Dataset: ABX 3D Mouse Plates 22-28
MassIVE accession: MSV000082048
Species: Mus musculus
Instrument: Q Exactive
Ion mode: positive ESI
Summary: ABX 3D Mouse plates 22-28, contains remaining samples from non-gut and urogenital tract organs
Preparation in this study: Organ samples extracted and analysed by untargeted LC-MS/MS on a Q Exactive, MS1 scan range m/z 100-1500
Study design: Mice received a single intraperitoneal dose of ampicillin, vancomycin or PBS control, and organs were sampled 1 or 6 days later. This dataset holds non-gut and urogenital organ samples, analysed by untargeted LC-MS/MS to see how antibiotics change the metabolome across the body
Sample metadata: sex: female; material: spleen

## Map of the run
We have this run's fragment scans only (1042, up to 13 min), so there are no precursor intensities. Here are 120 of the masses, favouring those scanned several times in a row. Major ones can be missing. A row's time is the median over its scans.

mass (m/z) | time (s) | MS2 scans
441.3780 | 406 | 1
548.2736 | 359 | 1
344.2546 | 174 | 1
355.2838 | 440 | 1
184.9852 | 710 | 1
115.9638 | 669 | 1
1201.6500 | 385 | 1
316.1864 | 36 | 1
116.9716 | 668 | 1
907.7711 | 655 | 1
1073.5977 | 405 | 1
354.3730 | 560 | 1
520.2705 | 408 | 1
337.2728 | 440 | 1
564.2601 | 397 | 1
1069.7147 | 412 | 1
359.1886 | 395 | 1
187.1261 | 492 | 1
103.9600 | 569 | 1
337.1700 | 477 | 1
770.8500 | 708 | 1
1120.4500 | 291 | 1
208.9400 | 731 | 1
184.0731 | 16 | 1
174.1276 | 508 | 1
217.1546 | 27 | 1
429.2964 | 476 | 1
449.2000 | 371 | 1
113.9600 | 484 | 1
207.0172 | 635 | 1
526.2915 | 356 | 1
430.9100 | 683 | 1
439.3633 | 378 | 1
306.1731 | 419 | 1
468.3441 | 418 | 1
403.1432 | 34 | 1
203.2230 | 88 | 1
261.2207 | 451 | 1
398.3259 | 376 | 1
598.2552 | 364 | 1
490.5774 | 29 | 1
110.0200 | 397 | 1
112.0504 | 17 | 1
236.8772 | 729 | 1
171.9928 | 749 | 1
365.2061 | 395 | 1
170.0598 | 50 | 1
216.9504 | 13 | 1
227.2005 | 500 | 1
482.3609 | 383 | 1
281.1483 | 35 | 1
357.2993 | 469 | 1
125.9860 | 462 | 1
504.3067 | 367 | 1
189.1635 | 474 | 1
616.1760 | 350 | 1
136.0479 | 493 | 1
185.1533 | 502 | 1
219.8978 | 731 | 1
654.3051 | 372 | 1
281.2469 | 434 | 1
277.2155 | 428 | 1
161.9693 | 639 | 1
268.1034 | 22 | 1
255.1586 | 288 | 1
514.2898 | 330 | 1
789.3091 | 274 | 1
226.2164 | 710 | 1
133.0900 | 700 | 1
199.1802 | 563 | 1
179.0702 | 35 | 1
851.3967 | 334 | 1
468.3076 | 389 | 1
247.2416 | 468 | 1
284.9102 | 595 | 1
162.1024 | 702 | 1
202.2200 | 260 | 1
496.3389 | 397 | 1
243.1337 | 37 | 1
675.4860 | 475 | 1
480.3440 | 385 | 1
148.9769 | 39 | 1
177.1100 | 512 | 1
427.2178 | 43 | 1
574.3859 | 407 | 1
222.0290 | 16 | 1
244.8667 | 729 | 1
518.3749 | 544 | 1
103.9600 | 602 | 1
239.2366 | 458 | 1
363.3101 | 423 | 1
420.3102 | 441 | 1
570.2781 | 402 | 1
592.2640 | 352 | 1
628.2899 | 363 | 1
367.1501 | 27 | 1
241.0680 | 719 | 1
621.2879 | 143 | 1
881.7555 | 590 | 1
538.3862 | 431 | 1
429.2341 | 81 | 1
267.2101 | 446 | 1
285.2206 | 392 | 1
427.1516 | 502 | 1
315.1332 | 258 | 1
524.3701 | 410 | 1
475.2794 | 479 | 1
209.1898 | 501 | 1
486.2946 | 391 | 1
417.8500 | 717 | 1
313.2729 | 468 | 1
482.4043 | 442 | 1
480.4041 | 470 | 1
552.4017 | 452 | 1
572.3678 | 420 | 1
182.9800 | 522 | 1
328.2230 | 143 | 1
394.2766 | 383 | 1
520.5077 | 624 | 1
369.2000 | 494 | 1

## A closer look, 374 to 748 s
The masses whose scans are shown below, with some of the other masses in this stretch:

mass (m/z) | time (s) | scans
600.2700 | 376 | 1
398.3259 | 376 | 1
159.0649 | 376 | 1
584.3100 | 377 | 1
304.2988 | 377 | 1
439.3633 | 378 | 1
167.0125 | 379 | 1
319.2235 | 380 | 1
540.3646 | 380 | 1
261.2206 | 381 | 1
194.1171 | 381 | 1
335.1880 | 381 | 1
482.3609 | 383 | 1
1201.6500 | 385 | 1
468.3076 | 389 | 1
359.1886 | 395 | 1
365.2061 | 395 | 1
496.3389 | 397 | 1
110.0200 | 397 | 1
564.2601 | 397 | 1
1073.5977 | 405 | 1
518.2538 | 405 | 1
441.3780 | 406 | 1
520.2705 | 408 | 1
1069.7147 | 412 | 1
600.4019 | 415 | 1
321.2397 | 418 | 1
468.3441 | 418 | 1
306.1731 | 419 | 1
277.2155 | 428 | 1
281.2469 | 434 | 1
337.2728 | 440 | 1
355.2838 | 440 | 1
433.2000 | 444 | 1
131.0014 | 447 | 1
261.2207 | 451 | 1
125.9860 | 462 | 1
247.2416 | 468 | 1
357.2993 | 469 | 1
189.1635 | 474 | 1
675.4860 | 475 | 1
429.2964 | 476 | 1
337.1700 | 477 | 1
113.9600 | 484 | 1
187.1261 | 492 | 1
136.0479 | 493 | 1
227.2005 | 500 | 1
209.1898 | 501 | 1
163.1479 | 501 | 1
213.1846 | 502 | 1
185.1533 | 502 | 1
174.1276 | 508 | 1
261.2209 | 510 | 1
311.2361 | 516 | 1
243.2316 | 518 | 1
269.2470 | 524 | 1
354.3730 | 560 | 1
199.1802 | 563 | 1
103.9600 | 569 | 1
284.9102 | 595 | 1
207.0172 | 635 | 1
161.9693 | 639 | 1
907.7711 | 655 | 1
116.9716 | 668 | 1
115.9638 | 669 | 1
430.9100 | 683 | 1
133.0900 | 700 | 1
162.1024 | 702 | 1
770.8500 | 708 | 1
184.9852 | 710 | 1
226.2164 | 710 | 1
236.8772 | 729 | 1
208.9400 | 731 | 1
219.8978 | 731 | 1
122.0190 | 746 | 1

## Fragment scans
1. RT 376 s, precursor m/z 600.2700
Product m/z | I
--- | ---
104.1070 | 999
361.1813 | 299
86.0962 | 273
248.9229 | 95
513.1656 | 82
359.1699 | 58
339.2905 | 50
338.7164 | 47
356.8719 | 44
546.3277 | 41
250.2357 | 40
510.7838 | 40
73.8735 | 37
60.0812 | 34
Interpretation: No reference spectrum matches. No confident formula. Low-mass fragments fit 104.1070 C5H14NO+, 86.0962 C5H12N+.

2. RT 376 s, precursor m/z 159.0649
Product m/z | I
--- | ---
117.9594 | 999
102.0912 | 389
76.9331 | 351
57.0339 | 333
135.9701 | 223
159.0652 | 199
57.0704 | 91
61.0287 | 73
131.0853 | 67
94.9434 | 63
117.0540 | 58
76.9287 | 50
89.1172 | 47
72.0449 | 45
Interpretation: Likely inorganic or metal-containing ion.

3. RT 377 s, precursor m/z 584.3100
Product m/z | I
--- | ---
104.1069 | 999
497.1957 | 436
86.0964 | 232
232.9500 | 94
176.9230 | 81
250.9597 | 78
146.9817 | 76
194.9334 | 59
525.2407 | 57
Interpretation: A weak lead: LPC 20:3, C28H52NO7P, [M+K]+. This ion alone may not settle the call.
Annotated peaks: 104.1069 C5H14NO+ | 86.0964 C5H12N+

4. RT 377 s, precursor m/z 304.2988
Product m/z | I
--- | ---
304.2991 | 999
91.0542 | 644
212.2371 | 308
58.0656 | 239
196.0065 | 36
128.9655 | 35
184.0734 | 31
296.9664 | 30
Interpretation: Likely Benzododecinium, CCCCCCCCCCCC[N+](C)(C)Cc1ccccc1 or a close isomer (C21H38N, [M]+). Class: Benzene and substituted derivatives.
Annotated peaks: 304.2991 C21H38N+ precursor | 212.2371 C14H30N+ | 91.0542 C7H7+ | 58.0656 C3H8N+

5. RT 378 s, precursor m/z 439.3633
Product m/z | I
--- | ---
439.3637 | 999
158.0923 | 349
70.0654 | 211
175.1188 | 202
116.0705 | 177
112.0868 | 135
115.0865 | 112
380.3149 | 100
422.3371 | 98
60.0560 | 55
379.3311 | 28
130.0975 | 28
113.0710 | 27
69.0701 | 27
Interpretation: A weak lead: FA 18:1 amide of arginine, C24H46N4O3, [M+H]+.
Annotated peaks: 439.3637 C24H47N4O3+ precursor | 422.3371 C24H44N3O3+ | 380.3149 C23H42NO3+ | 379.3311 C23H43N2O2+ | 175.1188 C6H15N4O2+ | 158.0923 C6H12N3O2+ | 130.0975 C5H12N3O+ | 116.0705 C5H10NO2+ | 115.0865 C5H11N2O+ | 113.0710 C5H9N2O+ | 112.0868 C5H10N3+ | 70.0654 C4H8N+ | 69.0701 C5H9+

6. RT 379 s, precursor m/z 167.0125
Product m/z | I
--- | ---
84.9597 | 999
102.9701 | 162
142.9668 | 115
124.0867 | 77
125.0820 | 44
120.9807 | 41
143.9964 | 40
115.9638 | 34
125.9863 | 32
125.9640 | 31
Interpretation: Reads as calcium adduct ion (CaC5H7N2O2+).

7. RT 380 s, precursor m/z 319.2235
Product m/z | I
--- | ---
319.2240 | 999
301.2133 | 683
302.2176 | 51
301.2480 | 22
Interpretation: Composition C18H32NaO3+; not identified further. A better scan would help confirm this.
Annotated peaks: 319.2240 C18H32NaO3+ precursor | 301.2133 C18H30NaO2+

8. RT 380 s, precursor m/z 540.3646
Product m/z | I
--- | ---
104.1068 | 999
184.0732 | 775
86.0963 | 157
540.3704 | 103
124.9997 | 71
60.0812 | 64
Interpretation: C26H55NO8P+; most likely C26H54NO8P as [M+H]+. No structure assigned. Class: Glycerophospholipids.
Annotated peaks: 540.3704 C26H55NO8P+ precursor | 184.0732 C5H15NO4P+ | 124.9997 C2H6O4P+ | 104.1068 C5H14NO+ | 86.0963 C5H12N+ | 60.0812 C3H10N+

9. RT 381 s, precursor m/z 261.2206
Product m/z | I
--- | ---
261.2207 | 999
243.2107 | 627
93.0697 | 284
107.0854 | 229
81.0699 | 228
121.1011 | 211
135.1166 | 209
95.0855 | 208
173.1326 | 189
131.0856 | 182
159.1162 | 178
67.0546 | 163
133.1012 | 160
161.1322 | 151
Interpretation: A weak lead: FA 18:3, C18H30O2, [M+H-H2O]+.
Annotated peaks: 261.2207 C18H29O+ precursor | 243.2107 C18H27+ | 173.1326 C13H17+ | 161.1322 C12H17+ | 159.1162 C12H15+ | 135.1166 C10H15+ | 133.1012 C10H13+ | 131.0856 C10H11+ | 121.1011 C9H13+ | 107.0854 C8H11+ | 95.0855 C7H11+ | 93.0697 C7H9+ | 81.0699 C6H9+ | 67.0546 C5H7+

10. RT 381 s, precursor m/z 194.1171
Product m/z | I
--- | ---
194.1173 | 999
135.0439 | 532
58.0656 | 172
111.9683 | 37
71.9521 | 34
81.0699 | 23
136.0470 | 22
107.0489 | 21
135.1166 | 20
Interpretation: [M]+ of C11H16NO2; best candidate, uncertain: (4-carboxyphenyl)methyl-trimethylazanium, C[N+](C)(C)Cc1ccc(C(=O)O)cc1.
Chance of each structure for C11H16NO2 [M]+: (4-carboxyphenyl)methyl-trimethylazanium, C[N+](C)(C)Cc1ccc(C(=O)O)cc1, p=57% | (3-carboxyphenyl)methyl-trimethylazanium, C[N+](C)(C)Cc1cccc(C(=O)O)c1, p=6% | other, p=37%
Annotated peaks: 194.1173 C11H16NO2+ precursor | 135.0439 C8H7O2+ | 81.0699 C6H9+ | 58.0656 C3H8N+

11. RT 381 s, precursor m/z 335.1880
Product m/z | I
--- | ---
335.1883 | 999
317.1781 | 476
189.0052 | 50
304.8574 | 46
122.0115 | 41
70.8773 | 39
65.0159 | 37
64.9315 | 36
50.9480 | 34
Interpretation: Ion formula probably C19H28ClN2O+.
Annotated peaks: 335.1883 C19H28ClN2O+ precursor | 317.1781 C19H26ClN2+ | 65.0159 C2H6Cl+

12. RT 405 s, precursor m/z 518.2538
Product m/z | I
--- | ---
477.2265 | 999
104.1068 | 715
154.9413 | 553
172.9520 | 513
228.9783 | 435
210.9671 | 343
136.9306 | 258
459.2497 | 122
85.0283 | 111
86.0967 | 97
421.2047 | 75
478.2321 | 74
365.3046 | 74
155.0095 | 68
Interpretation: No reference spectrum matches. Candidate ion formulas, none certain: C26H41NNaO6S+ 0.15. Low-mass fragments fit 104.1068 C5H14NO+, 86.0967 C5H12N+, 85.0283 C4H5O2+.

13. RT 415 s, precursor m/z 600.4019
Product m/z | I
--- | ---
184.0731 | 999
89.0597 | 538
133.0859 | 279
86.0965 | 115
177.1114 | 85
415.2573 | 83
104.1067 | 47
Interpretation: Level 3: LPC 24:4 | C32H58NO7P | [M+H]+. Double-bond position and branching are not determined.
Annotated peaks: 184.0731 C5H15NO4P+ | 104.1067 C5H14NO+ | 86.0965 C5H12N+

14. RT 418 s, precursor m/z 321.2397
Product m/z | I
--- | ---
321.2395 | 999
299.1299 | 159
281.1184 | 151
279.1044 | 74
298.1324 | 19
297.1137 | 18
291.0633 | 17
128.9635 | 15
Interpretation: Composition C18H34NaO3+; not identified further. This ion alone may not settle the call.

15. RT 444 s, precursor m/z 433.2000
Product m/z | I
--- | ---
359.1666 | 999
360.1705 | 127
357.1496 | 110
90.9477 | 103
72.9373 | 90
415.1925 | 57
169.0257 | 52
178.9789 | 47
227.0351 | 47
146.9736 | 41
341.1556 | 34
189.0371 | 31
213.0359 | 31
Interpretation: Reads as iron adduct ion (FeC18H37N2O6+).

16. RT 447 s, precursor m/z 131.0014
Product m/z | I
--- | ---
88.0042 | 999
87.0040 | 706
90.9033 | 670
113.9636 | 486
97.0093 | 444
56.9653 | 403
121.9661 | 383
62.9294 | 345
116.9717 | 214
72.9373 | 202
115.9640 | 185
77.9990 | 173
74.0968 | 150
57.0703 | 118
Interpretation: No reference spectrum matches. No confident formula.

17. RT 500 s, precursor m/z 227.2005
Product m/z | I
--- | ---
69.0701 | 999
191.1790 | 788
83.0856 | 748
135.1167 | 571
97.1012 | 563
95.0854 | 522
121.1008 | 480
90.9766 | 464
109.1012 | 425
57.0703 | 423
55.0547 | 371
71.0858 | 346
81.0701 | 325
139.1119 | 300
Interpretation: Composition C14H27O2+; not identified further.
Annotated peaks: 191.1790 C14H23+ | 139.1119 C9H15O+ | 121.1008 C9H13+ | 109.1012 C8H13+ | 97.1012 C7H13+ | 95.0854 C7H11+ | 83.0856 C6H11+ | 81.0701 C6H9+ | 71.0858 C5H11+ | 69.0701 C5H9+ | 57.0703 C4H9+ | 55.0547 C4H7+

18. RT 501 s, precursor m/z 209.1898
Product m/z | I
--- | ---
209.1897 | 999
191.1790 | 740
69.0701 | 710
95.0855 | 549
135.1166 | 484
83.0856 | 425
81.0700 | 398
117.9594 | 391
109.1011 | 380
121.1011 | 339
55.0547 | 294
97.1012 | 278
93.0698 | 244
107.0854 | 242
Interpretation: Composition C14H25O+; not identified further. Class: Fatty Acyls.
Annotated peaks: 209.1897 C14H25O+ precursor | 191.1790 C14H23+ | 135.1166 C10H15+ | 121.1011 C9H13+ | 109.1011 C8H13+ | 107.0854 C8H11+ | 97.1012 C7H13+ | 95.0855 C7H11+ | 93.0698 C7H9+ | 83.0856 C6H11+ | 81.0700 C6H9+ | 69.0701 C5H9+ | 55.0547 C4H7+

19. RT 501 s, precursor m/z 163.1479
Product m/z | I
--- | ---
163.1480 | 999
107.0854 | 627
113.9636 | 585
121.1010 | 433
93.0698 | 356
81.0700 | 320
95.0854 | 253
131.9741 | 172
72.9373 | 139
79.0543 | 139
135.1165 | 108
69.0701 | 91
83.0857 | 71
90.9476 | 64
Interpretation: Composition C12H19+; not identified further. Possibly formed in the source.
Annotated peaks: 163.1480 C12H19+ precursor | 135.1165 C10H15+ | 121.1010 C9H13+ | 107.0854 C8H11+ | 95.0854 C7H11+ | 93.0698 C7H9+ | 83.0857 C6H11+ | 81.0700 C6H9+ | 79.0543 C6H7+ | 69.0701 C5H9+

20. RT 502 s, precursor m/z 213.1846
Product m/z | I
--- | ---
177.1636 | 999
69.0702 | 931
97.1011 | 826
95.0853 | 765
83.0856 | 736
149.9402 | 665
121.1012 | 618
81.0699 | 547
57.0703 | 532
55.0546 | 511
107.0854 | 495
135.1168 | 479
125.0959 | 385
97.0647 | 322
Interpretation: Composition C13H25O2+; not identified further.
Chance of each structure: 13-Hydroxytridecanoic acid, O=C(O)CCCCCCCCCCCCO as [M+H-H2O]+, p=4% | delta-Tridecalactone, CCCCCCCCC1CCCC(=O)O1 as [M+H]+, p=4% | 8-hydroxytridecanoic acid, CCCCCC(O)CCCCCCC(=O)O as [M+H-H2O]+, p=3% | other, p=89%
Annotated peaks: 177.1636 C13H21+ | 135.1168 C10H15+ | 125.0959 C8H13O+ | 107.0854 C8H11+ | 97.1011 C7H13+ | 97.0647 C6H9O+ | 95.0853 C7H11+ | 83.0856 C6H11+ | 81.0699 C6H9+ | 69.0702 C5H9+ | 57.0703 C4H9+ | 55.0546 C4H7+

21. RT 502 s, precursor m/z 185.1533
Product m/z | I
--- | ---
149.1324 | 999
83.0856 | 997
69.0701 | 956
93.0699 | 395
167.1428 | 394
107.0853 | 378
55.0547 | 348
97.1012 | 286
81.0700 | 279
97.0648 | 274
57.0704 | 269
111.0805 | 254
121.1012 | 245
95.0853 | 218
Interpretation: Likely delta-Undecalactone, CCCCCCC1CCCC(=O)O1 or a close isomer (C11H20O2, [M+H]+).
Chance of each structure: delta-Undecalactone, CCCCCCC1CCCC(=O)O1 as [M+H]+, p=31% | 11-hydroxyundecanoic acid, O=C(O)CCCCCCCCCCO as [M+H-H2O]+, p=6% | CCCCCCC1(C)CCC(=O)O1 as [M+H]+, p=4% | other, p=59%
Annotated peaks: 167.1428 C11H19O+ | 149.1324 C11H17+ | 121.1012 C9H13+ | 111.0805 C7H11O+ | 107.0853 C8H11+ | 97.1012 C7H13+ | 97.0648 C6H9O+ | 95.0853 C7H11+ | 93.0699 C7H9+ | 83.0856 C6H11+ | 81.0700 C6H9+ | 69.0701 C5H9+ | 57.0704 C4H9+ | 55.0547 C4H7+

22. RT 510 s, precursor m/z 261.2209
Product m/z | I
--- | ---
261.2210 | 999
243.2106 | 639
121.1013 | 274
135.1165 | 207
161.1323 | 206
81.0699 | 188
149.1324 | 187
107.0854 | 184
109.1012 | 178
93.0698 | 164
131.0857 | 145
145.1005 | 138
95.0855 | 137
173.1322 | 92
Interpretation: A weak lead: FA 18:3, C18H30O2, [M+H-H2O]+.
Annotated peaks: 261.2210 C18H29O+ precursor | 243.2106 C18H27+ | 173.1322 C13H17+ | 161.1323 C12H17+ | 149.1324 C11H17+ | 145.1005 C11H13+ | 135.1165 C10H15+ | 131.0857 C10H11+ | 121.1013 C9H13+ | 109.1012 C8H13+ | 107.0854 C8H11+ | 95.0855 C7H11+ | 93.0698 C7H9+ | 81.0699 C6H9+

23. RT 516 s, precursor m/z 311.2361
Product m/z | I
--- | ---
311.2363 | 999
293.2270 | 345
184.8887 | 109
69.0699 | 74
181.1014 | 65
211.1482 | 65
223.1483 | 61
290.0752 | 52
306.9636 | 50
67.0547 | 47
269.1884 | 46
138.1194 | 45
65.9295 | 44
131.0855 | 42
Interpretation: Ion formula probably C22H31O+.
Chance of each structure for C22H32O2 [M+H-H2O]+: CC12CCC(O)CC1CCC1C2CCC23CC=CC(=O)C2CCC13, p=10% | other, p=90%
Annotated peaks: 311.2363 C22H31O+ precursor | 293.2270 C22H29+ | 223.1483 C17H19+ | 211.1482 C16H19+ | 181.1014 C14H13+ | 131.0855 C10H11+ | 69.0699 C5H9+ | 67.0547 C5H7+

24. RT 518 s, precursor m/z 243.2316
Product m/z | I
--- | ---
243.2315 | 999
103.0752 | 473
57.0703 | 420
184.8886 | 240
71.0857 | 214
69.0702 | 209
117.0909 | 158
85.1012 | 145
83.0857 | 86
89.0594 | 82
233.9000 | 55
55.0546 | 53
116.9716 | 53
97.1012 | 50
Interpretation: C15H31O2+; most likely C15H30O2 as [M+H]+. No structure assigned. Class: Fatty Acyls.
Chance of each structure for C15H30O2 [M+H]+: Methyl tetradecanoate, CCCCCCCCCCCCCC(=O)OC, p=10% | other, p=90%
Annotated peaks: 243.2315 C15H31O2+ precursor | 117.0909 C6H13O2+ | 103.0752 C5H11O2+ | 97.1012 C7H13+ | 85.1012 C6H13+ | 83.0857 C6H11+ | 71.0857 C5H11+ | 69.0702 C5H9+ | 57.0703 C4H9+ | 55.0546 C4H7+

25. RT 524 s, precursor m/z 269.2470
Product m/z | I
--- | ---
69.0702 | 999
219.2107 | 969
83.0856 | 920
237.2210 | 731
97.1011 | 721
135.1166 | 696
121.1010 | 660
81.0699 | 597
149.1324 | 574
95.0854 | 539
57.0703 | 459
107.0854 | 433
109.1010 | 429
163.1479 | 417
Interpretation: Composition C17H33O2+; not identified further. Class: Fatty Acyls.
Chance of each structure for C17H34O3 [M+H-H2O]+: methyl 7-hydroxyhexadecanoate, CCCCCCCCCC(O)CCCCCC(=O)OC, p=7% | methyl 10-hydroxyhexadecanoate, CCCCCCC(O)CCCCCCCCC(=O)OC, p=7% | methyl 8-hydroxyhexadecanoate, CCCCCCCCC(O)CCCCCCC(=O)OC, p=6% | methyl 6-hydroxyhexadecanoate, CCCCCCCCCCC(O)CCCCC(=O)OC, p=5% | methyl 9-hydroxyhexadecanoate, CCCCCCCC(O)CCCCCCCC(=O)OC, p=3% | other, p=72%
Annotated peaks: 237.2210 C16H29O+ | 219.2107 C16H27+ | 135.1166 C10H15+ | 121.1010 C9H13+ | 109.1010 C8H13+ | 107.0854 C8H11+ | 97.1011 C7H13+ | 95.0854 C7H11+ | 83.0856 C6H11+ | 81.0699 C6H9+ | 69.0702 C5H9+ | 57.0703 C4H9+

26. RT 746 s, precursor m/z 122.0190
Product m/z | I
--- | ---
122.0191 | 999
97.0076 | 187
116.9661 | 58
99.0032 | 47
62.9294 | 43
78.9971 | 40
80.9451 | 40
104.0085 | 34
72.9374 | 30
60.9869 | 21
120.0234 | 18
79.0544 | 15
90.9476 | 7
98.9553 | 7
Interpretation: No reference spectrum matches. No confident formula. Losses from the precursor: H2O to 104.0085.

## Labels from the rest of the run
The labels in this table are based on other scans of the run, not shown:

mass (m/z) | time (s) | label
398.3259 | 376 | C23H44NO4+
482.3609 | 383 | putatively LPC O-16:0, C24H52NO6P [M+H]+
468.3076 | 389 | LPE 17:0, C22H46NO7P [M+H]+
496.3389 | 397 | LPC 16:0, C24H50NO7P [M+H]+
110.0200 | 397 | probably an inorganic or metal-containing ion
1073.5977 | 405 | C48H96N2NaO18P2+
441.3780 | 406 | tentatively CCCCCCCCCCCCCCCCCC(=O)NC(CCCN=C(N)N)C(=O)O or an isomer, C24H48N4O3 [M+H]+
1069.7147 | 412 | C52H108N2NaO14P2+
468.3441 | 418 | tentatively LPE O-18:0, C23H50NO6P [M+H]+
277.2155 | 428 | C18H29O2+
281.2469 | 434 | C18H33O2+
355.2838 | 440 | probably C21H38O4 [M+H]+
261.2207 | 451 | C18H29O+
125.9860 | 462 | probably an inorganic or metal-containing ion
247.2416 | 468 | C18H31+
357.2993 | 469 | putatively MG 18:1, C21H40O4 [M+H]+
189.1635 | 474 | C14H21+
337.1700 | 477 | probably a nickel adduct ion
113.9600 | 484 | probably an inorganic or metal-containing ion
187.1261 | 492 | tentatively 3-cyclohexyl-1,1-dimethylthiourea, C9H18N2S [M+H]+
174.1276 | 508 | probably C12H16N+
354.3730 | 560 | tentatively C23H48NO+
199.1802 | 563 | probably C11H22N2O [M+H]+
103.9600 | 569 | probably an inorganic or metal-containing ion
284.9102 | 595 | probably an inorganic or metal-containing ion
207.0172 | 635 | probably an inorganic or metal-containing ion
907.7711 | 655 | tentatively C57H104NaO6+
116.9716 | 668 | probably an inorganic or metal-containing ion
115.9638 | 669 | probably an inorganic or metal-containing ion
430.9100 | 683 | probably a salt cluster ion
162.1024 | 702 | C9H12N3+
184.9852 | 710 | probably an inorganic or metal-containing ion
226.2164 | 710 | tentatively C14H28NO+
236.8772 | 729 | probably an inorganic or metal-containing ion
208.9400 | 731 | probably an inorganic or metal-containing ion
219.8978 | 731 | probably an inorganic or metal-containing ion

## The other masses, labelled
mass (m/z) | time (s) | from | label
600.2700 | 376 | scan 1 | no label
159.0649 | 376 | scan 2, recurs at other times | probably an inorganic or metal-containing ion (perhaps background, or a peak's tail)
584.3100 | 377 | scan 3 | tentatively LPC 20:3, C28H52NO7P [M+K]+
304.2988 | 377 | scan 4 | likely Benzododecinium or an isomer, C21H38N [M]+, usually a lab contaminant
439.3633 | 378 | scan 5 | tentatively FA 18:1 amide of arginine, C24H46N4O3 [M+H]+
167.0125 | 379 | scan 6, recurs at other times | probably a calcium adduct ion (perhaps background, or a peak's tail)
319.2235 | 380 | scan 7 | probably C18H32NaO3+
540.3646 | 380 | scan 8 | probably C26H54NO8P [M+H]+
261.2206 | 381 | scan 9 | tentatively FA 18:3, C18H30O2 [M+H-H2O]+
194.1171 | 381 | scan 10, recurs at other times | tentatively (4-carboxyphenyl)methyl-trimethylazanium, C11H16NO2 [M]+, usually a lab contaminant (perhaps background, or a peak's tail)
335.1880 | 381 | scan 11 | tentatively C19H28ClN2O+
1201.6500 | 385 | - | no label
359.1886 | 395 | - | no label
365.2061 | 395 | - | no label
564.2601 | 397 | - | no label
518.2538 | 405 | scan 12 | no label
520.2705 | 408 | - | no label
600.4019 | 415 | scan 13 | LPC 24:4, C32H58NO7P [M+H]+
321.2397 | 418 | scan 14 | probably C18H34NaO3+
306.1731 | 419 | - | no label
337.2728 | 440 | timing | probably [M+H-H2O]+ of the molecule that gives 355.2838 (C21H38O4)
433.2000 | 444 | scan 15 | probably an iron adduct ion
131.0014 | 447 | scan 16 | no label
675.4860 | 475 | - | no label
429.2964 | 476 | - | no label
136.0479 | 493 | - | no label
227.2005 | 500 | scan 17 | C14H27O2+
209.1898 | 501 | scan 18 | C14H25O+
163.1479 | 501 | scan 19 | C12H19+
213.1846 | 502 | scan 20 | C13H25O2+
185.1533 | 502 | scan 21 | likely delta-Undecalactone or an isomer, C11H20O2 [M+H]+
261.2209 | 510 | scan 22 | tentatively FA 18:3, C18H30O2 [M+H-H2O]+
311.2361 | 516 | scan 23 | tentatively C22H31O+
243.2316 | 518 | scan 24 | probably C15H30O2 [M+H]+
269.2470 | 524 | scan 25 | C17H33O2+
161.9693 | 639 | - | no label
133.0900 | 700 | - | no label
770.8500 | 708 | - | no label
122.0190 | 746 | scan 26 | no label

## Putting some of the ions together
- At 440 s, 2 masses probably come from one molecule, C21H38O4: 355.2838 [M+H]+ and 337.2728 [M+H-H2O]+.